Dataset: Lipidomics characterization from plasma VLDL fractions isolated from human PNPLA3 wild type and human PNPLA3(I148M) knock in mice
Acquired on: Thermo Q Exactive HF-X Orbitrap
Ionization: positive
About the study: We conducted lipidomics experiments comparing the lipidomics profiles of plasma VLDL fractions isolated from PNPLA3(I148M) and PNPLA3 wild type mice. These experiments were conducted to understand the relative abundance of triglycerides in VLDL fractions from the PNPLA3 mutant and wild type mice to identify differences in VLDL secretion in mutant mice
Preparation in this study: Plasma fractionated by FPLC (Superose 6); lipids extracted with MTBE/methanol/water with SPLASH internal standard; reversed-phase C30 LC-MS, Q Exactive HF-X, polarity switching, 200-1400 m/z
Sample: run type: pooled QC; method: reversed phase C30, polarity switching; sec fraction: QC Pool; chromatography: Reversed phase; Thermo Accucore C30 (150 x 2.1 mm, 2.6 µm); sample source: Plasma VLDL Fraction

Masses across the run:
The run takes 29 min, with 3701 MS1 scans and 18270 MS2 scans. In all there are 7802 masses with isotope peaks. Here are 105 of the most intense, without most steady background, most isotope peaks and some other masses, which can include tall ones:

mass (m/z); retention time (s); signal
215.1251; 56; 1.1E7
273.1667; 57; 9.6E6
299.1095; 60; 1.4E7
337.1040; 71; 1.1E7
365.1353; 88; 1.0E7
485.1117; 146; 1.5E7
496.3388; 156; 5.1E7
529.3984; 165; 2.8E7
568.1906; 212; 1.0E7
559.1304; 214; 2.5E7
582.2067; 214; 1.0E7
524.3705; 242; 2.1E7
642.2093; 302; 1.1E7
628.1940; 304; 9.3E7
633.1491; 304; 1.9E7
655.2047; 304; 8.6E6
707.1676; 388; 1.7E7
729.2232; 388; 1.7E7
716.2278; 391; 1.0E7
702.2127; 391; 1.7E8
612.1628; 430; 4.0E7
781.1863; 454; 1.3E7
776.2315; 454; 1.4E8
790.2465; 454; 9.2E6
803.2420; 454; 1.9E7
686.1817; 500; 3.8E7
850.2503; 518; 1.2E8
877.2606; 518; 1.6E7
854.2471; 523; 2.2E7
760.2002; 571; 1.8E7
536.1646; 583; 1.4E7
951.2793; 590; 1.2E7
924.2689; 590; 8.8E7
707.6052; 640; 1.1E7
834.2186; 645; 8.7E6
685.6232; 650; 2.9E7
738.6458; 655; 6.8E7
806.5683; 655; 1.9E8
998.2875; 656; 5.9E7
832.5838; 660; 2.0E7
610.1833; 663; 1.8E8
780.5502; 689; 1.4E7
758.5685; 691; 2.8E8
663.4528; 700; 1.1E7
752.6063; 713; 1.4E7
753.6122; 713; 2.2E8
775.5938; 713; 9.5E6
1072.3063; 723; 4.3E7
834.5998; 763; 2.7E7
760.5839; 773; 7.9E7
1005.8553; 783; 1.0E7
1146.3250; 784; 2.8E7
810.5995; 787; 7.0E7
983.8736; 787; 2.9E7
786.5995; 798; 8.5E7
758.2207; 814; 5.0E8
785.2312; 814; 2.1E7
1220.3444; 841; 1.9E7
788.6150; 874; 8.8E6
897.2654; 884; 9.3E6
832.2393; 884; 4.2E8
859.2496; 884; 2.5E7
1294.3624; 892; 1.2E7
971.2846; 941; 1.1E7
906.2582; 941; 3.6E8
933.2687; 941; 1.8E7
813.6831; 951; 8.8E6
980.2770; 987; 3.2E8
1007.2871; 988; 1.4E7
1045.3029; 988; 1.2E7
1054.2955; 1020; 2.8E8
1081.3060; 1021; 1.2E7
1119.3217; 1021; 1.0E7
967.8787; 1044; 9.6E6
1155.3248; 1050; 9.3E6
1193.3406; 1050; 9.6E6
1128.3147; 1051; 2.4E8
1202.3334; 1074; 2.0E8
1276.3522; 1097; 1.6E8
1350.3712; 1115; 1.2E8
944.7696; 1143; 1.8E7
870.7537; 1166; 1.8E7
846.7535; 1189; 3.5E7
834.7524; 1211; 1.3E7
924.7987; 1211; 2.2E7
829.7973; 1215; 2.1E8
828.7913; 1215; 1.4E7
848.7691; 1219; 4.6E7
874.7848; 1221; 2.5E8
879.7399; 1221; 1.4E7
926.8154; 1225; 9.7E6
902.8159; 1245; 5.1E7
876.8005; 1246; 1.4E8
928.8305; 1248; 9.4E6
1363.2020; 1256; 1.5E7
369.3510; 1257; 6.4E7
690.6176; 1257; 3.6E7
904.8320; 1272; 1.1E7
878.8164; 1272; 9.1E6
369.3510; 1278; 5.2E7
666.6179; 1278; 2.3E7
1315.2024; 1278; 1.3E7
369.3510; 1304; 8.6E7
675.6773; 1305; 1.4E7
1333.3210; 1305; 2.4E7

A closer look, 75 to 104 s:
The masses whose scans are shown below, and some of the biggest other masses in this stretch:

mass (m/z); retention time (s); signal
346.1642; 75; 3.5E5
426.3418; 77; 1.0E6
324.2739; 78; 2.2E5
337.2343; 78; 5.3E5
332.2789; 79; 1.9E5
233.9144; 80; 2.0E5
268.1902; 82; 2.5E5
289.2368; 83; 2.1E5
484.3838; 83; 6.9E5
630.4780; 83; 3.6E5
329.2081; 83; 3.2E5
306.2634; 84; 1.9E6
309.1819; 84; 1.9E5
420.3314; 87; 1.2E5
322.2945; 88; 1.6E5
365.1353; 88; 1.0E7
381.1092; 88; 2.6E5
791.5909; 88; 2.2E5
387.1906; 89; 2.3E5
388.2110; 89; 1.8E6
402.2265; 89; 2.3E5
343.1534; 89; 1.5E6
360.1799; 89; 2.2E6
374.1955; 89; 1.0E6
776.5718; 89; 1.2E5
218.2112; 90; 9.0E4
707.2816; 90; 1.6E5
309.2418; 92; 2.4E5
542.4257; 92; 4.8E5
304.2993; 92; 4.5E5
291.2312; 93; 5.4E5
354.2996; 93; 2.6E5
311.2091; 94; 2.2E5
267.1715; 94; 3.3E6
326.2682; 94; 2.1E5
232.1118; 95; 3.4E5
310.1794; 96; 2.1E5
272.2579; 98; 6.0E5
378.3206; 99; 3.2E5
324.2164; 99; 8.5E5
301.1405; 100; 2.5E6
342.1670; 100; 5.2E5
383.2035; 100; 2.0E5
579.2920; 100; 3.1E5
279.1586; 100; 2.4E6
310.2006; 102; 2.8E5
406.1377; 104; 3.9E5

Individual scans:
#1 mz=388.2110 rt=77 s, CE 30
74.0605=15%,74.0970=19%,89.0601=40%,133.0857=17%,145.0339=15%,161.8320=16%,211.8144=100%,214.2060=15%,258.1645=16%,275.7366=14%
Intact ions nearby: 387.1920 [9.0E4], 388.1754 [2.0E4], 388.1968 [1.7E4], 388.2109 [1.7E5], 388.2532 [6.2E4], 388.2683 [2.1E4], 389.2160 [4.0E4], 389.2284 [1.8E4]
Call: Best ion formula, uncertain: C22H30NO5+. The call may need more than this one scan. Some main peaks are unassigned, so the spectrum may be mixed.

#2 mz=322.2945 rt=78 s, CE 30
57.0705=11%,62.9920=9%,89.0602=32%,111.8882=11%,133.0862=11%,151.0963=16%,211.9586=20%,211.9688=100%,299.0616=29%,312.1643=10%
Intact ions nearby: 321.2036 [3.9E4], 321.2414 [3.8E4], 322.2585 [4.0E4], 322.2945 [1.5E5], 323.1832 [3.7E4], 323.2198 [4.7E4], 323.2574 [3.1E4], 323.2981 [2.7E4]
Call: Best ion formula, uncertain: C17H40NO4+. The call may need more than this one scan. Some main peaks are unassigned, so the spectrum may be mixed. The spectrum may be mixed.

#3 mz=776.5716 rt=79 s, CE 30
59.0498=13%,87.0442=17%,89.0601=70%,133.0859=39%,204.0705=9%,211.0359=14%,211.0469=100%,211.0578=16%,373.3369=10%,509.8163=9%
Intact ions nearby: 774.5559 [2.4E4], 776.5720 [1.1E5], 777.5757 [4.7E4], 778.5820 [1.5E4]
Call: Best ion formula, uncertain: C38H82NO14+. The call may need more than this one scan.
Fragment ions:
211.0469: C9H9NO5+•
133.0859: C6H13O3+
89.0601: C4H9O2+
87.0442: C4H7O2+
59.0498: C3H7O+

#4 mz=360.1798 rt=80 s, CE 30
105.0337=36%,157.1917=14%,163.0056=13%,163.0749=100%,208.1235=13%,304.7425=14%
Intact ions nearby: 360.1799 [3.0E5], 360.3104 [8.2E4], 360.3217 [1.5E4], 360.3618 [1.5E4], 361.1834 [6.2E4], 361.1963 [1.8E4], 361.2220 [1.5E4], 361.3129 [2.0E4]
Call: Tentatively Di(propylene glycol) dibenzoate, CC(COCC(C)OC(=O)c1ccccc1)OC(=O)c1ccccc1 (C20H22O5, [M+NH4]+).
Fragment ions:
163.0749: C10H11O2+
105.0337: C7H5O+
Structure candidates for C20H22O5 [M+NH4]+, most likely first:
0.51 Di(propylene glycol) dibenzoate, CC(COCC(C)OC(=O)c1ccccc1)OC(=O)c1ccccc1
0.49 none of these

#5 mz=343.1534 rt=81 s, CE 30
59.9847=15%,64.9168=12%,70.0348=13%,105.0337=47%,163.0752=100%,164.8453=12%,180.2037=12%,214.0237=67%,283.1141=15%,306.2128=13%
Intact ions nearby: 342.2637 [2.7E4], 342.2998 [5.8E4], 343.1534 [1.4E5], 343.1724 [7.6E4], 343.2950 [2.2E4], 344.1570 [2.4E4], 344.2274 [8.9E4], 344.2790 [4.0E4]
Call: Likely Di(propylene glycol) dibenzoate, CC(COCC(C)OC(=O)c1ccccc1)OC(=O)c1ccccc1 (C20H22O5, [M+H]+). The spectrum may be mixed.
Fragment ions:
163.0752: C10H11O2+ (piece *CC(C)OC(=O)c1ccccc1)
105.0337: C7H5O+ benzoyl
Structure candidates for C20H22O5 [M+H]+, most likely first:
0.70 Di(propylene glycol) dibenzoate, CC(COCC(C)OC(=O)c1ccccc1)OC(=O)c1ccccc1
0.04 3-(3-benzoyloxypropoxy)propyl benzoate, O=C(OCCCOCCCOC(=O)c1ccccc1)c1ccccc1
0.04 2-(2-benzoyloxypropoxy)propyl benzoate, CC(COC(=O)c1ccccc1)OCC(C)OC(=O)c1ccccc1
0.22 none of these

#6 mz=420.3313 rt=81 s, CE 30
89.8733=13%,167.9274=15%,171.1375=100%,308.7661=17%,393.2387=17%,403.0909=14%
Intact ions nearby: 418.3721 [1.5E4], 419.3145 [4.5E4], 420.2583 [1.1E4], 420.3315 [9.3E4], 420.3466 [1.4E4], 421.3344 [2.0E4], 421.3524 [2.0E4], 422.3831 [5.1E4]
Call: Best ion formula, uncertain: C22H46NO6+.
Fragment ions:
171.1375: C10H19O2+
Structure candidates for C22H42O6 [M+NH4]+, most likely first:
0.16 Triethylene glycol bis(2-ethylhexanoate), CCCCC(CC)C(=O)OCCOCCOCCOC(=O)C(CC)CCCC
0.84 none of these

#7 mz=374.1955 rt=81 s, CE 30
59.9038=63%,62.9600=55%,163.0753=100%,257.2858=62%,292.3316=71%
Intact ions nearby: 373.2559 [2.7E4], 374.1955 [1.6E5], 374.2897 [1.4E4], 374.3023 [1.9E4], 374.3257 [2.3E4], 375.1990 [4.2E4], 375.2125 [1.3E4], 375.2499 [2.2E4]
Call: Best ion formula, uncertain: C21H28NO5+. Some main peaks are unassigned, so the spectrum may be mixed.

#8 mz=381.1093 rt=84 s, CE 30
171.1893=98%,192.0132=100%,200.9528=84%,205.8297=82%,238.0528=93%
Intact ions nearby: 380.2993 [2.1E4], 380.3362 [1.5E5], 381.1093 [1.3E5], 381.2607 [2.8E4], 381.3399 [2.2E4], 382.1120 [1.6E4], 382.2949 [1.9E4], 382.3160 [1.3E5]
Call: Appears at about the same time as scan 5, and the two masses fit one molecule, C20H22O5, as [M+H]+ there and [M+K]+ here. That would make the ion C20H22KO5+.

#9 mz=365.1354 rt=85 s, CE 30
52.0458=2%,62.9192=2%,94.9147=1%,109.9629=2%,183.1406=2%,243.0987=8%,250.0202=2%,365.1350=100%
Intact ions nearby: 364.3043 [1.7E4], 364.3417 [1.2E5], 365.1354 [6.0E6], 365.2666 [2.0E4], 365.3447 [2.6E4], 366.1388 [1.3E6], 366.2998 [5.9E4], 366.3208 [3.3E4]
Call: Elutes with scan 5, and the two masses fit one molecule, C20H22O5, as [M+H]+ there and [M+Na]+ here. So this ion is probably C20H22NaO5+.

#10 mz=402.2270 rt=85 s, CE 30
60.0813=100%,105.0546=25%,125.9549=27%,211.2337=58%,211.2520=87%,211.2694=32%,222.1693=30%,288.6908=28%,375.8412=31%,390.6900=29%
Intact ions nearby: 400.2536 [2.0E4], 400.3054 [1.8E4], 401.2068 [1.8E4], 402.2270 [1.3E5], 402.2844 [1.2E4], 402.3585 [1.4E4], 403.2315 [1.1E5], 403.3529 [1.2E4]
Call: Low-mass fragments fit 105.0546 C4H9O3+, 60.0813 C3H10N+. Formula: undetermined. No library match.

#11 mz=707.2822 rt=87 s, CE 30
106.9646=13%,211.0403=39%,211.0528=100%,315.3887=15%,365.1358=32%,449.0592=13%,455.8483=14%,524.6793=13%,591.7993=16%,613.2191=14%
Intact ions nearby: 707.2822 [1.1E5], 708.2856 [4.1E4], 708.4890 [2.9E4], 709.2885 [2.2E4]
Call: Appears at about the same time as scan 5, and together they fit one molecule, C20H22O5, as [M+H]+ there and [2M+Na]+ here. So this ion is probably C40H44NaO10+.

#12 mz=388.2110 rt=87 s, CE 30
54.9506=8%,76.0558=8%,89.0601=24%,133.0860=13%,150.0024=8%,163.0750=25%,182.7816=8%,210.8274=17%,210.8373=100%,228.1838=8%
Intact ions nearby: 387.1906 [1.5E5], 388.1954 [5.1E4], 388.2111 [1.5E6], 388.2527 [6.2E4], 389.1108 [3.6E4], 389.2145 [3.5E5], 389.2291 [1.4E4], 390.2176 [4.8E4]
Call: Best ion formula, uncertain: C22H30NO5+. The call may need more than this one scan. Some main peaks are unassigned, so the spectrum may be mixed.

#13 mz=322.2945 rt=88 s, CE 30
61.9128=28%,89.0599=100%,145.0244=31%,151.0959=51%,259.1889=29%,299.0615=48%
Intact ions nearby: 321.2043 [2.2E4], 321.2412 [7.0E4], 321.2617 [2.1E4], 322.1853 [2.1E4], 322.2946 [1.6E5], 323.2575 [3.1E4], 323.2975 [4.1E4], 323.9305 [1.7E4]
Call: Best ion formula, uncertain: C17H40NO4+.
Fragment ions:
151.0959: C6H15O4+
Structure candidates for C17H36O4 [M+NH4]+, most likely first:
0.43 2-[2-(2-undecoxyethoxy)ethoxy]ethanol, CCCCCCCCCCCOCCOCCOCCO
0.57 none of these

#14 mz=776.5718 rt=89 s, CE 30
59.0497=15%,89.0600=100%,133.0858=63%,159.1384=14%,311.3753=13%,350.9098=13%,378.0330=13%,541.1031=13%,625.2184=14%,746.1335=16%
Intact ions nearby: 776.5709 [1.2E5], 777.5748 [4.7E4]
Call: Low-mass fragments fit 159.1384 C9H19O2+, 133.0858 C6H13O3+, 89.0600 C4H9O2+. Formula: undetermined. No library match.

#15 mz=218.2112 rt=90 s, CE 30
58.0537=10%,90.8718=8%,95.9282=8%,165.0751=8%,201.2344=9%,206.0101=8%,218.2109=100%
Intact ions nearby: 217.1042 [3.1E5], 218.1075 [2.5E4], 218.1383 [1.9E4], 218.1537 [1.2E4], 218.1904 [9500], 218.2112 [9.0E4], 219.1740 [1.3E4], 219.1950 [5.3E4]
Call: Best ion formula, uncertain: C12H28NO2+.

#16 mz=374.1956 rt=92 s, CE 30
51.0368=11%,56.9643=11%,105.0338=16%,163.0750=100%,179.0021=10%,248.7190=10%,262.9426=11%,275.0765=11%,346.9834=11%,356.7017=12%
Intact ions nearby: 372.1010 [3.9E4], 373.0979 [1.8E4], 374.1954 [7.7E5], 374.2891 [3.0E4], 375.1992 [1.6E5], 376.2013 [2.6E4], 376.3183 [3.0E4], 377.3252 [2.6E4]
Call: Best ion formula, uncertain: C21H28NO5+.
Fragment ions:
163.0750: C10H11O2+
105.0338: C7H5O+

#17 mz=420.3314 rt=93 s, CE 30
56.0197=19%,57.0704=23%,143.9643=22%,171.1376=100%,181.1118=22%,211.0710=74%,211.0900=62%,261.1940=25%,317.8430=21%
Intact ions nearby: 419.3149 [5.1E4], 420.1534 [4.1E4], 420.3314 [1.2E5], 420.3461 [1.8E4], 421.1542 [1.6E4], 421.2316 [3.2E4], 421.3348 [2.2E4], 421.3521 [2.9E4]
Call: Best ion formula, uncertain: C22H46NO6+. Some main peaks are unassigned, so the spectrum may be mixed.

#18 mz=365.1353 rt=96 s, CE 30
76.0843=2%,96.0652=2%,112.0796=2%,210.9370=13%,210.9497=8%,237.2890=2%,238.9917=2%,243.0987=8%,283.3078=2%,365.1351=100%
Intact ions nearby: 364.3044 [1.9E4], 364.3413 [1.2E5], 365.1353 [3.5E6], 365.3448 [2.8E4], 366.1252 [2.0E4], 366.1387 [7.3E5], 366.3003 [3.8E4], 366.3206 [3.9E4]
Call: This mass peaks at the same time as that of scan 5, and the two masses fit one molecule, C20H22O5, as [M+H]+ there and [M+Na]+ here. The ion is then C20H22NaO5+.

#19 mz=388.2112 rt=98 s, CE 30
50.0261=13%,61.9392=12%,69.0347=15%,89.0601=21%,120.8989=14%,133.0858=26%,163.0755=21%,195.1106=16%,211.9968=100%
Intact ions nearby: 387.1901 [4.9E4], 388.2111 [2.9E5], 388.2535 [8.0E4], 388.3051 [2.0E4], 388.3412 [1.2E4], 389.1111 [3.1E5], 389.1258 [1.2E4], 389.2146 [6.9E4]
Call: Best ion formula, uncertain: C22H30NO5+. This scan alone may not settle the call.

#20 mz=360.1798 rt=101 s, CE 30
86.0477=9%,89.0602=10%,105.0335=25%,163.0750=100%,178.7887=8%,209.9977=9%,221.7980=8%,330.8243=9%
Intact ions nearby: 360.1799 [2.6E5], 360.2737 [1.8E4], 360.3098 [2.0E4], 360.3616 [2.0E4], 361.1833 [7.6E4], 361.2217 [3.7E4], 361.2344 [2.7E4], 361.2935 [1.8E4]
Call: Best ion formula, uncertain: C20H26NO5+.
Fragment ions:
163.0750: C10H11O2+
105.0335: C7H5O+

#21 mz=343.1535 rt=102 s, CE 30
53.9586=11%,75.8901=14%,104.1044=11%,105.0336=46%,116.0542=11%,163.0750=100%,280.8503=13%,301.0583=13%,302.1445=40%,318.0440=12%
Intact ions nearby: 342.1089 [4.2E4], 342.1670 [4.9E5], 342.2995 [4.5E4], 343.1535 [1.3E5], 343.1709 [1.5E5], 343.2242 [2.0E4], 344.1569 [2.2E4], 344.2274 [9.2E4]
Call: C20H23O5+; most likely C20H22O5 as [M+H]+. No structure assigned. Likely class: Benzene and substituted derivatives. This scan alone may not settle the call. The spectrum may be mixed.
Fragment ions:
163.0750: C10H11O2+
105.0336: C7H5O+
Structure candidates for C20H22O5 [M+H]+, most likely first:
0.28 Di(propylene glycol) dibenzoate, CC(COCC(C)OC(=O)c1ccccc1)OC(=O)c1ccccc1
0.11 2-(2-benzoyloxypropoxy)propyl benzoate, CC(COC(=O)c1ccccc1)OCC(C)OC(=O)c1ccccc1
0.08 3-(3-benzoyloxypropoxy)propyl benzoate, O=C(OCCCOCCCOC(=O)c1ccccc1)c1ccccc1
0.03 2-(1-benzoyloxypropan-2-yloxy)propyl benzoate, CC(COC(=O)c1ccccc1)OC(C)COC(=O)c1ccccc1
0.50 none of these

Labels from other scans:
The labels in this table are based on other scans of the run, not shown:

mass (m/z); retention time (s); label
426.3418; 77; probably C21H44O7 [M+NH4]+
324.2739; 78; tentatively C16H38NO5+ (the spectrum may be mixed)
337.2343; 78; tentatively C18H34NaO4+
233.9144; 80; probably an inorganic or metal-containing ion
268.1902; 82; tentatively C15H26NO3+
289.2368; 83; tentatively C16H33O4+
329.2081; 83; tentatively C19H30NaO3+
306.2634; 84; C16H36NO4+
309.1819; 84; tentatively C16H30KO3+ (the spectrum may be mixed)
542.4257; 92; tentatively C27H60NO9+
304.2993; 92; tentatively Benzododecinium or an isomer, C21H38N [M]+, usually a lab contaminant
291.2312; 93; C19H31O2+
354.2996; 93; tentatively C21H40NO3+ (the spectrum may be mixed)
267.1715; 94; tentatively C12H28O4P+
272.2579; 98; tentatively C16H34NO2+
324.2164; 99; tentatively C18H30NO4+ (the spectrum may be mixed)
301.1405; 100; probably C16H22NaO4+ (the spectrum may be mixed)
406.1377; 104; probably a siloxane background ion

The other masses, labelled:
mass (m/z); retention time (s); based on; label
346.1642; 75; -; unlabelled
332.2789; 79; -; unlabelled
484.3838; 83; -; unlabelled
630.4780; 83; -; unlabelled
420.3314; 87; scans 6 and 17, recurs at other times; tentatively C22H46NO6+ (perhaps background, or a peak's tail)
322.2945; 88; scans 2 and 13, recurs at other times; tentatively C17H40NO4+ (the spectrum may be mixed) (perhaps background, or a peak's tail)
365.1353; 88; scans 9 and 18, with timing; probably [M+Na]+ of the molecule that gives 343.1534 (likely Di(propylene glycol) dibenzoate), usually a lab contaminant
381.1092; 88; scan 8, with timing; probably [M+K]+ of the molecule that gives 343.1534 (likely Di(propylene glycol) dibenzoate), usually a lab contaminant
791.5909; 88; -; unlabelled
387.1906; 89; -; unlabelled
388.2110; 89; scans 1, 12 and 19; tentatively C22H30NO5+ (the spectrum may be mixed)
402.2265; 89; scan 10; unlabelled
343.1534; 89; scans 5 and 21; likely Di(propylene glycol) dibenzoate, C20H22O5 [M+H]+ (the spectrum may be mixed), usually a lab contaminant
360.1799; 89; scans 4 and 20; tentatively Di(propylene glycol) dibenzoate, C20H22O5 [M+NH4]+, usually a lab contaminant
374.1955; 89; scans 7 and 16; tentatively C21H28NO5+ (the spectrum may be mixed)
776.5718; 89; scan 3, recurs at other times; tentatively C38H82NO14+ (perhaps background, or a peak's tail)
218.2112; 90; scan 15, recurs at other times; tentatively C12H28NO2+ (perhaps background, or a peak's tail)
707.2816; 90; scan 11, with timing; probably [2M+Na]+ of the molecule that gives 343.1534 (likely Di(propylene glycol) dibenzoate), usually a lab contaminant
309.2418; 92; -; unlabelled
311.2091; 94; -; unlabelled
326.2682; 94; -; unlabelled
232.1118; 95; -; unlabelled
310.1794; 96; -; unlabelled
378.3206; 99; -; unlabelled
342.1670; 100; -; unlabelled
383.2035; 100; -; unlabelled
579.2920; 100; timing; probably [2M+Na]+ of the molecule that gives 301.1405 (C16H22O4)
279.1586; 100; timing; probably [M+H]+ of the molecule that gives 301.1405 (C16H22O4)
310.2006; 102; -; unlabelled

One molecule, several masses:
- At 89 s, 4 masses probably come from one molecule, likely Di(propylene glycol) dibenzoate (C20H22O5), usually a lab contaminant: 343.1534 [M+H]+, 365.1353 [M+Na]+, 381.1092 [M+K]+ and 707.2816 [2M+Na]+.
- At 100 s, 3 masses probably come from one molecule, C16H22O4: 301.1405 [M+Na]+, 279.1586 [M+H]+ and 579.2920 [2M+Na]+.